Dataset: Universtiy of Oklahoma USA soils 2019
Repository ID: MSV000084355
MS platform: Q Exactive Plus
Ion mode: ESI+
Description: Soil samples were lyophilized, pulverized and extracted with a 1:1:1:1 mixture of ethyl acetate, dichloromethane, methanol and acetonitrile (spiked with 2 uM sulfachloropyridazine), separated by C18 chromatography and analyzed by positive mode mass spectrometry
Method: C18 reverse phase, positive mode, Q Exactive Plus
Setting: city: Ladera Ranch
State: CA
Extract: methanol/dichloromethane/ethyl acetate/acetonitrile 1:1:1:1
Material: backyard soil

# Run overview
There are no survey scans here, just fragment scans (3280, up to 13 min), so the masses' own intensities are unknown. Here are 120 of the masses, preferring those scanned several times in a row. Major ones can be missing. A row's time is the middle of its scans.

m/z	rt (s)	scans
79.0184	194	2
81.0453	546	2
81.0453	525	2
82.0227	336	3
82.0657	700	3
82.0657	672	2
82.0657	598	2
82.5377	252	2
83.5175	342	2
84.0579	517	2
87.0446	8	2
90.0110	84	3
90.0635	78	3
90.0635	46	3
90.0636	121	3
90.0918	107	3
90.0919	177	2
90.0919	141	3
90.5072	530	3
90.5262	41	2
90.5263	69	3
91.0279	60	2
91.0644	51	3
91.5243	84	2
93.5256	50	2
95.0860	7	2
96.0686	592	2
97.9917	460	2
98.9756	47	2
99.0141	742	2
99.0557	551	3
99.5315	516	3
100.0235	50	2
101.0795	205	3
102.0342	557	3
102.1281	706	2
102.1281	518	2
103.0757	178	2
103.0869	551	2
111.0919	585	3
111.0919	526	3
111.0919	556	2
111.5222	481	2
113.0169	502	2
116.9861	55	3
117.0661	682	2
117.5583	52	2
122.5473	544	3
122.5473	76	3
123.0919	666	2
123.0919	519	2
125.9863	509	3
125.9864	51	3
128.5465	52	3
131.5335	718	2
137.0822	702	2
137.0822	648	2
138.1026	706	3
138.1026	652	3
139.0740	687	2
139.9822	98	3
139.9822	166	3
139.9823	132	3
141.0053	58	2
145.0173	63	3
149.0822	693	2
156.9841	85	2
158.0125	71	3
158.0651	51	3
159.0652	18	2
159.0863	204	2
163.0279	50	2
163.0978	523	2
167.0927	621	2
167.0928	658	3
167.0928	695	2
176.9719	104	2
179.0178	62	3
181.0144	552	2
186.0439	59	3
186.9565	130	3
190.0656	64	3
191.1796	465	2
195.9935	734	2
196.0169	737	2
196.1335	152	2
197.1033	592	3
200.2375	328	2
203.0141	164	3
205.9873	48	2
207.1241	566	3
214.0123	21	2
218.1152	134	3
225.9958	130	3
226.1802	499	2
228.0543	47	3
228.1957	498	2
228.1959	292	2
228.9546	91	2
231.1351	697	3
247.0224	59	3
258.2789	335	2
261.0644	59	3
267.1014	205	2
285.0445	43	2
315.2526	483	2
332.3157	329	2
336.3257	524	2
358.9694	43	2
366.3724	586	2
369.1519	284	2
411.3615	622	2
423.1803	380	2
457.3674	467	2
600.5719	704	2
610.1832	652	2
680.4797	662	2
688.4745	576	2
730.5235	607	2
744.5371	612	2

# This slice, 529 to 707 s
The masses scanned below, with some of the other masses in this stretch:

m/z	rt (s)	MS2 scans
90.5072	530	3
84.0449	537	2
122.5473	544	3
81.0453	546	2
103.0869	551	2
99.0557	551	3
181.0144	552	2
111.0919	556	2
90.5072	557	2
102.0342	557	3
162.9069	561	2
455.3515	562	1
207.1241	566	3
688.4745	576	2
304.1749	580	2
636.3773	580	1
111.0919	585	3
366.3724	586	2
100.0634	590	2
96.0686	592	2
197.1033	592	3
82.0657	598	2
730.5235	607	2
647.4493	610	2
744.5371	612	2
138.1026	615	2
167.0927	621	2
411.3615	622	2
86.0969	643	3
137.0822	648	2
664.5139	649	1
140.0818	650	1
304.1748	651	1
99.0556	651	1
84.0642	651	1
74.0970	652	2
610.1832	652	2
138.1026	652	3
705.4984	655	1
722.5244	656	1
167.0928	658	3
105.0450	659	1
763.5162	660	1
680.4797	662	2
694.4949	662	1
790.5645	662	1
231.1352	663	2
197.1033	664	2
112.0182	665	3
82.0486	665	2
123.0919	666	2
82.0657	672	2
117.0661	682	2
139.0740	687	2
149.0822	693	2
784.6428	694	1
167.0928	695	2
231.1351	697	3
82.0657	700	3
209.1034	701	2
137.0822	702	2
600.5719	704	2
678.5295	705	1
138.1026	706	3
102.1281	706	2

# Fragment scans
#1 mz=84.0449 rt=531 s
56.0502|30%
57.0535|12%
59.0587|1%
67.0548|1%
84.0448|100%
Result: Ion formula probably C4H6NO+. This scan alone may not settle the call. Confidence 0.81.
Peak formulas, by exact mass: 84.0448 precursor | 56.0502 C3H6N+ (loss of CO)

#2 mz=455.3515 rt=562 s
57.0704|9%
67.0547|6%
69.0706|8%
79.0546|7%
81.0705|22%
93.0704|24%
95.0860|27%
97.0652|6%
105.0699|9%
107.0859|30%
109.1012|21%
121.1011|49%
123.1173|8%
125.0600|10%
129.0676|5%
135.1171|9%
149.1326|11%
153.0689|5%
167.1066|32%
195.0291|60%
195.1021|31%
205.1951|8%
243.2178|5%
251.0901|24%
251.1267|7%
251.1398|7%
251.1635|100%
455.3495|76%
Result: By mass alone: 149.1326 C11H17+, 135.1171 C10H15+, 125.0600 C7H9O2+, 123.1173 C9H15+, 121.1011 C9H13+, 109.1012 C8H13+, 107.0859 C8H11+, 105.0699 C8H9+, 97.0652 C6H9O+, 95.0860 C7H11+, 93.0704 C7H9+, 81.0705 C6H9+, 79.0546 C6H7+, 69.0706 C5H9+, 67.0547 C5H7+, 57.0704 C4H9+. No formula scored well. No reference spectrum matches.

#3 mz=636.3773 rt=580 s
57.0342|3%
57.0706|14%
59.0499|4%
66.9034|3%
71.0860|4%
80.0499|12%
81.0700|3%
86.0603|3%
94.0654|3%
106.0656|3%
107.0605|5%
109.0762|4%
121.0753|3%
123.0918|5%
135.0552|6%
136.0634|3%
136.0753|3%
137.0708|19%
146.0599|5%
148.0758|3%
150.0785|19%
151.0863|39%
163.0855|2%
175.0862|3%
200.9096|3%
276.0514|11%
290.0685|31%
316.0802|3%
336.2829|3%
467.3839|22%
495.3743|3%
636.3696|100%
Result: By mass alone: 123.0918 C7H11N2+, 109.0762 C6H9N2+, 107.0605 C6H7N2+, 106.0656 C7H8N+, 94.0654 C6H8N+, 86.0603 C4H8NO+, 81.0700 C6H9+, 80.0499 C5H6N+, 71.0860 C5H11+, 59.0499 C3H7O+, 57.0706 C4H9+, 57.0342 C3H5O+. No formula scored well. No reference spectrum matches.

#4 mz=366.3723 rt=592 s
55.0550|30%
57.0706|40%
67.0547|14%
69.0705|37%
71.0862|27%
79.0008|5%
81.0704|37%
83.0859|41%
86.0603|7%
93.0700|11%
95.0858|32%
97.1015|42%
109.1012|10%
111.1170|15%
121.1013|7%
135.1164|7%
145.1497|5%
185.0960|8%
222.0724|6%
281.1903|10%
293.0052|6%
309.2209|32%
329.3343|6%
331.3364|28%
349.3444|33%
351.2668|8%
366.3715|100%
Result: C24H48NO+; most likely C24H47NO as [M+H]+. No structure assigned. Confidence 0.83. Likely class: Fatty Acyls.
Peak formulas, by exact mass: 366.3715 precursor | 331.3364 C24H43+ (loss of H2O + NH3) | 135.1164 C10H15+ | 121.1013 C9H13+ | 111.1170 C8H15+ | 109.1012 C8H13+ | 97.1015 C7H13+ | 95.0858 C7H11+ | 93.0700 C7H9+ | 86.0603 C4H8NO+ | 83.0859 C6H11+ | 81.0704 C6H9+ | 71.0862 C5H11+ | 69.0705 C5H9+ | 67.0547 C5H7+ | 57.0706 C4H9+ | 55.0550 C4H7+

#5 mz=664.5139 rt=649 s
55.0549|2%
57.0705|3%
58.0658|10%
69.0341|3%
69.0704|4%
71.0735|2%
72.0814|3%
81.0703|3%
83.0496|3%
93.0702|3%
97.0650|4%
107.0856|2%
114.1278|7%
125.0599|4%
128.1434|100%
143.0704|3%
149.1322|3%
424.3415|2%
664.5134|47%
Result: Candidate ion formulas, none certain: C39H70NO7+ 0.82. Top candidate: [M+H]+ of C39H69NO7. If C39H70NO7+: peaks explained: 128.1434 C8H18N+, 114.1278 C7H16N+, 58.0658 C3H8N+. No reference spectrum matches.

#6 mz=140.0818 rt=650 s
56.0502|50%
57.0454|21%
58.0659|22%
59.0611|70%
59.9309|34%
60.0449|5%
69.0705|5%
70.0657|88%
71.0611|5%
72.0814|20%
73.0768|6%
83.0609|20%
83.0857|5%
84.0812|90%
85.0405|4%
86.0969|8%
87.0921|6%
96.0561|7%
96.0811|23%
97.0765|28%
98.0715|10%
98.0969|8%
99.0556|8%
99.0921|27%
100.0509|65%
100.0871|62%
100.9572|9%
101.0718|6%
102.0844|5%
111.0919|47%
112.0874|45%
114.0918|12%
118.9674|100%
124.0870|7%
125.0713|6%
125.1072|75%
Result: Ion formula probably C6H10N3O+. Confidence 0.81.
Peak formulas, by exact mass: 112.0874 C5H10N3+ (loss of CO) | 101.0718 C4H9N2O+ (loss of C2HN) | 100.0509 C3H6N3O+ (loss of C3H4) | 99.0556 C4H7N2O+ (loss of C2H3N) | 98.0715 C4H8N3+ (loss of C2H2O) | 97.0765 C5H9N2+ (loss of HNCO) | 96.0561 C4H6N3+ (loss of C2H4O) | 85.0405 C3H5N2O+ (loss of C3H5N) | 84.0812 C5H10N+ (loss of CN2O) | 83.0609 C4H7N2+ (loss of C2H3NO) | 73.0768 C3H9N2+ (loss of C3HNO) | 72.0814 C4H10N+ (loss of C2N2O) | 71.0611 C3H7N2+ (loss of C3H3NO) | 70.0657 C4H8N+ (loss of C2H2N2O) | 69.0705 C5H9+ (loss of CHN3O) | 60.0449 C2H6NO+ (loss of C4H4N2) | 59.0611 C2H7N2+ (loss of C4H3NO) | 58.0659 C3H8N+ (loss of C3H2N2O) | 57.0454 C2H5N2+ (loss of C4H5NO) | 56.0502 C3H6N+ (loss of C3H4N2O)

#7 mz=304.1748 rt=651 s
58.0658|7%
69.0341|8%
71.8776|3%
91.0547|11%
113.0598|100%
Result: Likely C=C(C)C(=O)OCCOCCOCCOC(=O)C(=C)C (C14H22O6, [M+NH4]+). Confidence 0.75. Likely class: Carboxylic acids and derivatives.
Peak formulas, by exact mass: 113.0598 C6H9O2+ (loss of C8H17NO4) | 91.0547 C7H7+ | 69.0341 C4H5O+
Ranked candidates for C14H22O6 [M+NH4]+: C=C(C)C(=O)OCCOCCOCCOC(=O)C(=C)C (0.75) | something else (0.25)

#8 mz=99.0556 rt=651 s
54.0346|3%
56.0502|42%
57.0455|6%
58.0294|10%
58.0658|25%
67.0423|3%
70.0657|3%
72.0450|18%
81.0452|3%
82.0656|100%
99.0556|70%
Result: C4H7N2O+; most likely C4H6N2O as [M+H]+. No structure assigned.

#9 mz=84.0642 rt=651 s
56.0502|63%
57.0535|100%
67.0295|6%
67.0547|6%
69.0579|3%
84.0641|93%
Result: Losses from the precursor: HCN to 57.0535. No formula scored well. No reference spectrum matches.

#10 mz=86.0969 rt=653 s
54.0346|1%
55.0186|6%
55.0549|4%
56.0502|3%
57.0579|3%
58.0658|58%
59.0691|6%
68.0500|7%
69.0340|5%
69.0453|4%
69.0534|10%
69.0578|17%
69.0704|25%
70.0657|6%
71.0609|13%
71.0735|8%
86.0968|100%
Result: C5H12N+; most likely C5H11N as [M+H]+. No structure assigned. Confidence 0.78. Likely class: Organonitrogen compounds.
Peak formulas, by exact mass: 86.0968 precursor | 70.0657 C4H8N+ (loss of CH4) | 69.0704 C5H9+ (loss of NH3) | 58.0658 C3H8N+ (loss of C2H4) | 56.0502 C3H6N+ (loss of C2H6) | 55.0549 C4H7+ (loss of CH5N)

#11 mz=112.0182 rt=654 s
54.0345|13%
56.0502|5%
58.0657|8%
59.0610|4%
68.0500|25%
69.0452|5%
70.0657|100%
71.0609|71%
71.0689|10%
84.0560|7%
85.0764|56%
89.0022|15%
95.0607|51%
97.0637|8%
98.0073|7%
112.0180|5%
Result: No formula scored well. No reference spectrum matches.

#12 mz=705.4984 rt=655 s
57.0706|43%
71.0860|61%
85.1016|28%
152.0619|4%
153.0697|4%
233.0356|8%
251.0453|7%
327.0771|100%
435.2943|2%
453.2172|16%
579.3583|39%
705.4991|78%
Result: Ion formula probably C45H70O4P+. Confidence 0.67.
Peak formulas, by exact mass: 705.4991 precursor | 579.3583 C36H52O4P+ (loss of C9H18) | 327.0771 C18H16O4P+ | 233.0356 C12H10O3P+ | 153.0697 C12H9+ | 85.1016 C6H13+ | 71.0860 C5H11+ | 57.0706 C4H9+
Ranked candidates for C45H69O4P [M+H]+: tris(2-nonylphenyl) phosphate, CCCCCCCCCc1ccccc1OP(=O)(Oc1ccccc1CCCCCCCCC)Oc1ccccc1CCCCCCCCC (0.09) | tris[2-(7-methyloctyl)phenyl] phosphate, CC(C)CCCCCCc1ccccc1OP(=O)(Oc1ccccc1CCCCCCC(C)C)Oc1ccccc1CCCCCCC(C)C (0.07) | tris(4-nonylphenyl) phosphate, CCCCCCCCCc1ccc(OP(=O)(Oc2ccc(CCCCCCCCC)cc2)Oc2ccc(CCCCCCCCC)cc2)cc1 (0.07) | CCCCCCC(C)(C)c1ccc(OP(=O)(Oc2ccc(C(C)(C)CCCCCC)cc2)Oc2ccc(C(C)(C)CCCCCC)cc2)cc1 (in silico) (0.04) | something else (0.73)

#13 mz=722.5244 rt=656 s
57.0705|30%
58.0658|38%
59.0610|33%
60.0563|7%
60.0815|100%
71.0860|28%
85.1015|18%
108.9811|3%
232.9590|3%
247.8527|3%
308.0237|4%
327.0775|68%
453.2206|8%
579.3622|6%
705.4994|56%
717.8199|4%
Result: Losses from the precursor: NH3 to 705.4994. Candidate ion formulas, none certain: C47H68N3O3+ 0.66. If C47H68N3O3+: assigned product ions: 705.4994 C47H65N2O3+, 327.0775 C20H11N2O3+, 85.1015 C6H13+, 71.0860 C5H11+, 60.0815 C3H10N+, 59.0610 C2H7N2+, 58.0658 C3H8N+, 57.0705 C4H9+. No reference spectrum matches.

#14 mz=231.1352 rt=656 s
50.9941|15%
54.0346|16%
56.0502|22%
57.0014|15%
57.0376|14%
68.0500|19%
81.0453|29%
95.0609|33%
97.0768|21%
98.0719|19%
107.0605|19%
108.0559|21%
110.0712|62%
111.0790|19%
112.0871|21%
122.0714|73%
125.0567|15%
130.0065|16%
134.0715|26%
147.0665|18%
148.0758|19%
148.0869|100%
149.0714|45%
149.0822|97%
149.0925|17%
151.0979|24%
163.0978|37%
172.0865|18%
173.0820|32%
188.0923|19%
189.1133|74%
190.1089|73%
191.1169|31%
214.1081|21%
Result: Losses from the precursor: NH3 to 214.1081. Candidate ion formulas, none certain: C11H15N6+ 0.70. If C11H15N6+: fragment formulas: 214.1081 C11H12N5+, 190.1089 C9H12N5+, 189.1133 C10H13N4+, 173.0820 C9H9N4+, 172.0865 C10H10N3+, 163.0978 C8H11N4+, 151.0979 C7H11N4+, 149.0822 C7H9N4+, 148.0869 C8H10N3+, 147.0665 C7H7N4+, 134.0715 C7H8N3+, 122.0714 C6H8N3+, 112.0871 C5H10N3+, 110.0712 C5H8N3+, 108.0559 C5H6N3+, 107.0605 C6H7N2+, 98.0719 C4H8N3+, 97.0768 C5H9N2+, 95.0609 C5H7N2+, 81.0453 C4H5N2+, 68.0500 C4H6N+, 56.0502 C3H6N+, 54.0346 C3H4N+. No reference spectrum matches.

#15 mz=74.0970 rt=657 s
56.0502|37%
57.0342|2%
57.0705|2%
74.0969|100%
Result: Ion formula probably C4H12N+.

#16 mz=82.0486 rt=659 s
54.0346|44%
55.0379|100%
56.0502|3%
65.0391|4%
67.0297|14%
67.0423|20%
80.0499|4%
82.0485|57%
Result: Losses from the precursor: HCN to 55.0379. No formula scored well. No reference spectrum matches.

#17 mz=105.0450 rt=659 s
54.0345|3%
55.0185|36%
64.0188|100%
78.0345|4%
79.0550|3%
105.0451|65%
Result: Ion formula probably C6H5N2+. This scan alone may not settle the call. Confidence 0.89.
Peak formulas, by exact mass: 105.0451 precursor | 78.0345 C5H4N+ (loss of HCN) | 64.0188 C4H2N+ (loss of C2H3N)

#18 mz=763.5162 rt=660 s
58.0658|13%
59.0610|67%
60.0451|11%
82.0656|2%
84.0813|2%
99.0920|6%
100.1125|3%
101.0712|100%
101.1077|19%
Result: By mass alone: 101.1077 C5H13N2+, 101.0712 C4H9N2O+, 99.0920 C5H11N2+, 60.0451 C2H6NO+, 59.0610 C2H7N2+, 58.0658 C3H8N+. No formula scored well. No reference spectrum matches.

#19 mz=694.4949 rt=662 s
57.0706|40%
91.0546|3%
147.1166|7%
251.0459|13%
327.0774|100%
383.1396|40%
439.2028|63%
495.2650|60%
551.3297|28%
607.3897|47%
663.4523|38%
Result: Losses from the precursor: CH5N to 663.4523. By mass alone: 147.1166 C11H15+, 57.0706 C4H9+. No formula scored well. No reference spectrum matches.

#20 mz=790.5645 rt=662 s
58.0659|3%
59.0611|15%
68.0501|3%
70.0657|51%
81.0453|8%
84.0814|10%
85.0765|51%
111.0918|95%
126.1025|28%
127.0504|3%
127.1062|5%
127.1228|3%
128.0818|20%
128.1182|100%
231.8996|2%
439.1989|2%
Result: By mass alone: 128.1182 C6H14N3+, 128.0818 C5H10N3O+, 126.1025 C6H12N3+, 111.0918 C6H11N2+, 85.0765 C4H9N2+, 84.0814 C5H10N+, 81.0453 C4H5N2+, 70.0657 C4H8N+, 59.0611 C2H7N2+. Often a marker: 70.0657 (proline immonium); isomers are possible. No formula scored well. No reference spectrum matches.

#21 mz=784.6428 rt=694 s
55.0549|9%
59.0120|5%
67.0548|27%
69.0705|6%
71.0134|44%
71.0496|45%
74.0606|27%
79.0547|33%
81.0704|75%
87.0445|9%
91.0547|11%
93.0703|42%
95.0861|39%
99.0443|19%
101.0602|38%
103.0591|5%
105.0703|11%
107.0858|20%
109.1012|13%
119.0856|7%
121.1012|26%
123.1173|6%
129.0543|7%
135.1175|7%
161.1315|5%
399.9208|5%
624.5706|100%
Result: By mass alone: 135.1175 C10H15+, 123.1173 C9H15+, 121.1012 C9H13+, 119.0856 C9H11+, 109.1012 C8H13+, 107.0858 C8H11+, 105.0703 C8H9+, 101.0602 C5H9O2+, 99.0443 C5H7O2+, 95.0861 C7H11+, 93.0703 C7H9+, 91.0547 C7H7+, 87.0445 C4H7O2+, 81.0704 C6H9+, 79.0547 C6H7+, 74.0606 C3H8NO+, 71.0496 C4H7O+, 71.0134 C3H3O2+, 69.0705 C5H9+, 67.0548 C5H7+, 55.0549 C4H7+. No formula scored well. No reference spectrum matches.

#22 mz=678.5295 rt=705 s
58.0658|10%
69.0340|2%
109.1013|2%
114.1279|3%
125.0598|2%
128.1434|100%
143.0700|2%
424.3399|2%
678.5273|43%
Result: Candidate ion formulas, none certain: C40H72NO7+ 0.86. Top candidate: [M+H]+ of C40H71NO7. If C40H72NO7+: peaks explained: 128.1434 C8H18N+, 58.0658 C3H8N+. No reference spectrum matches.

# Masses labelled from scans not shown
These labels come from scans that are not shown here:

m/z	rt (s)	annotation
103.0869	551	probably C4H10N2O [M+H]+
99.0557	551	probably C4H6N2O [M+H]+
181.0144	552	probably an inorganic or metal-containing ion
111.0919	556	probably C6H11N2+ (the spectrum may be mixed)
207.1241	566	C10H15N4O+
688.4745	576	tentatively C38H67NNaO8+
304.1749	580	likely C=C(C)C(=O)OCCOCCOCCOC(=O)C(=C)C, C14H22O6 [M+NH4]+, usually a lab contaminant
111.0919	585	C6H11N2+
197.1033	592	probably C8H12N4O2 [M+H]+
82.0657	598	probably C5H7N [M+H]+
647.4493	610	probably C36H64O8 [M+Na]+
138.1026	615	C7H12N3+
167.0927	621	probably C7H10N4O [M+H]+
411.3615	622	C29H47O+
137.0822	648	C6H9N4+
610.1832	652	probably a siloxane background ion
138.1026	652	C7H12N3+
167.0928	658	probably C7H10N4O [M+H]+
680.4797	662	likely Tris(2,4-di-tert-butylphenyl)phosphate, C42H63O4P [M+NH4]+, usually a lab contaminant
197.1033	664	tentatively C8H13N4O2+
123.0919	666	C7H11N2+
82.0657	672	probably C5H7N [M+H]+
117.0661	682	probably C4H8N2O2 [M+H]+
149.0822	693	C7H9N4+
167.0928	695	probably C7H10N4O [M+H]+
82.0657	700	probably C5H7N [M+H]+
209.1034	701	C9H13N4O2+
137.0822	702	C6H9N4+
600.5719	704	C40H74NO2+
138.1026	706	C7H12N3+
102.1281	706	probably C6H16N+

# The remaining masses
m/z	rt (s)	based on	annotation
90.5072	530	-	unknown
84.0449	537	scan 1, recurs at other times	tentatively C4H6NO+ (perhaps background, or a peak's tail)
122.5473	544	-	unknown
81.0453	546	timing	probably [M+H-H2O]+ of the molecule that gives 99.0557 (C4H6N2O)
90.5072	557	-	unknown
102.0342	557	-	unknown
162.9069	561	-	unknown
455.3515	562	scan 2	unknown
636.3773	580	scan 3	unknown
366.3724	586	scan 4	probably C24H47NO [M+H]+
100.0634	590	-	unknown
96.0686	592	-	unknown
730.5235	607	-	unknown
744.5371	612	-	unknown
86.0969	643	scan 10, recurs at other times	probably C5H11N [M+H]+ (perhaps background, or a peak's tail)
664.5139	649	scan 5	unknown
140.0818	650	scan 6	tentatively C6H10N3O+
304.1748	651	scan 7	likely C=C(C)C(=O)OCCOCCOCCOC(=O)C(=C)C, C14H22O6 [M+NH4]+, usually a lab contaminant
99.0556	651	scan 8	probably C4H6N2O [M+H]+
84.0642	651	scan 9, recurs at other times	unknown (perhaps background, or a peak's tail)
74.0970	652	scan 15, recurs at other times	tentatively C4H12N+ (perhaps background, or a peak's tail)
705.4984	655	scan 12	tentatively C45H70O4P+
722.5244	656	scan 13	unknown
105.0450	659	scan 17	tentatively C6H5N2+
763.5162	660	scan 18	unknown
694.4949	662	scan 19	unknown
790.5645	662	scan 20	unknown
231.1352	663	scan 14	unknown
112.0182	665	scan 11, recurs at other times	unknown (perhaps background, or a peak's tail)
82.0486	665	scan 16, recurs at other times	unknown (perhaps background, or a peak's tail)
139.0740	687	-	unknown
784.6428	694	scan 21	unknown
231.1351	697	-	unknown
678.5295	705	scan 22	unknown

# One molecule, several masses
- At 551 s, 2 masses probably come from one molecule, C4H6N2O: 99.0557 [M+H]+ and 81.0453 [M+H-H2O]+.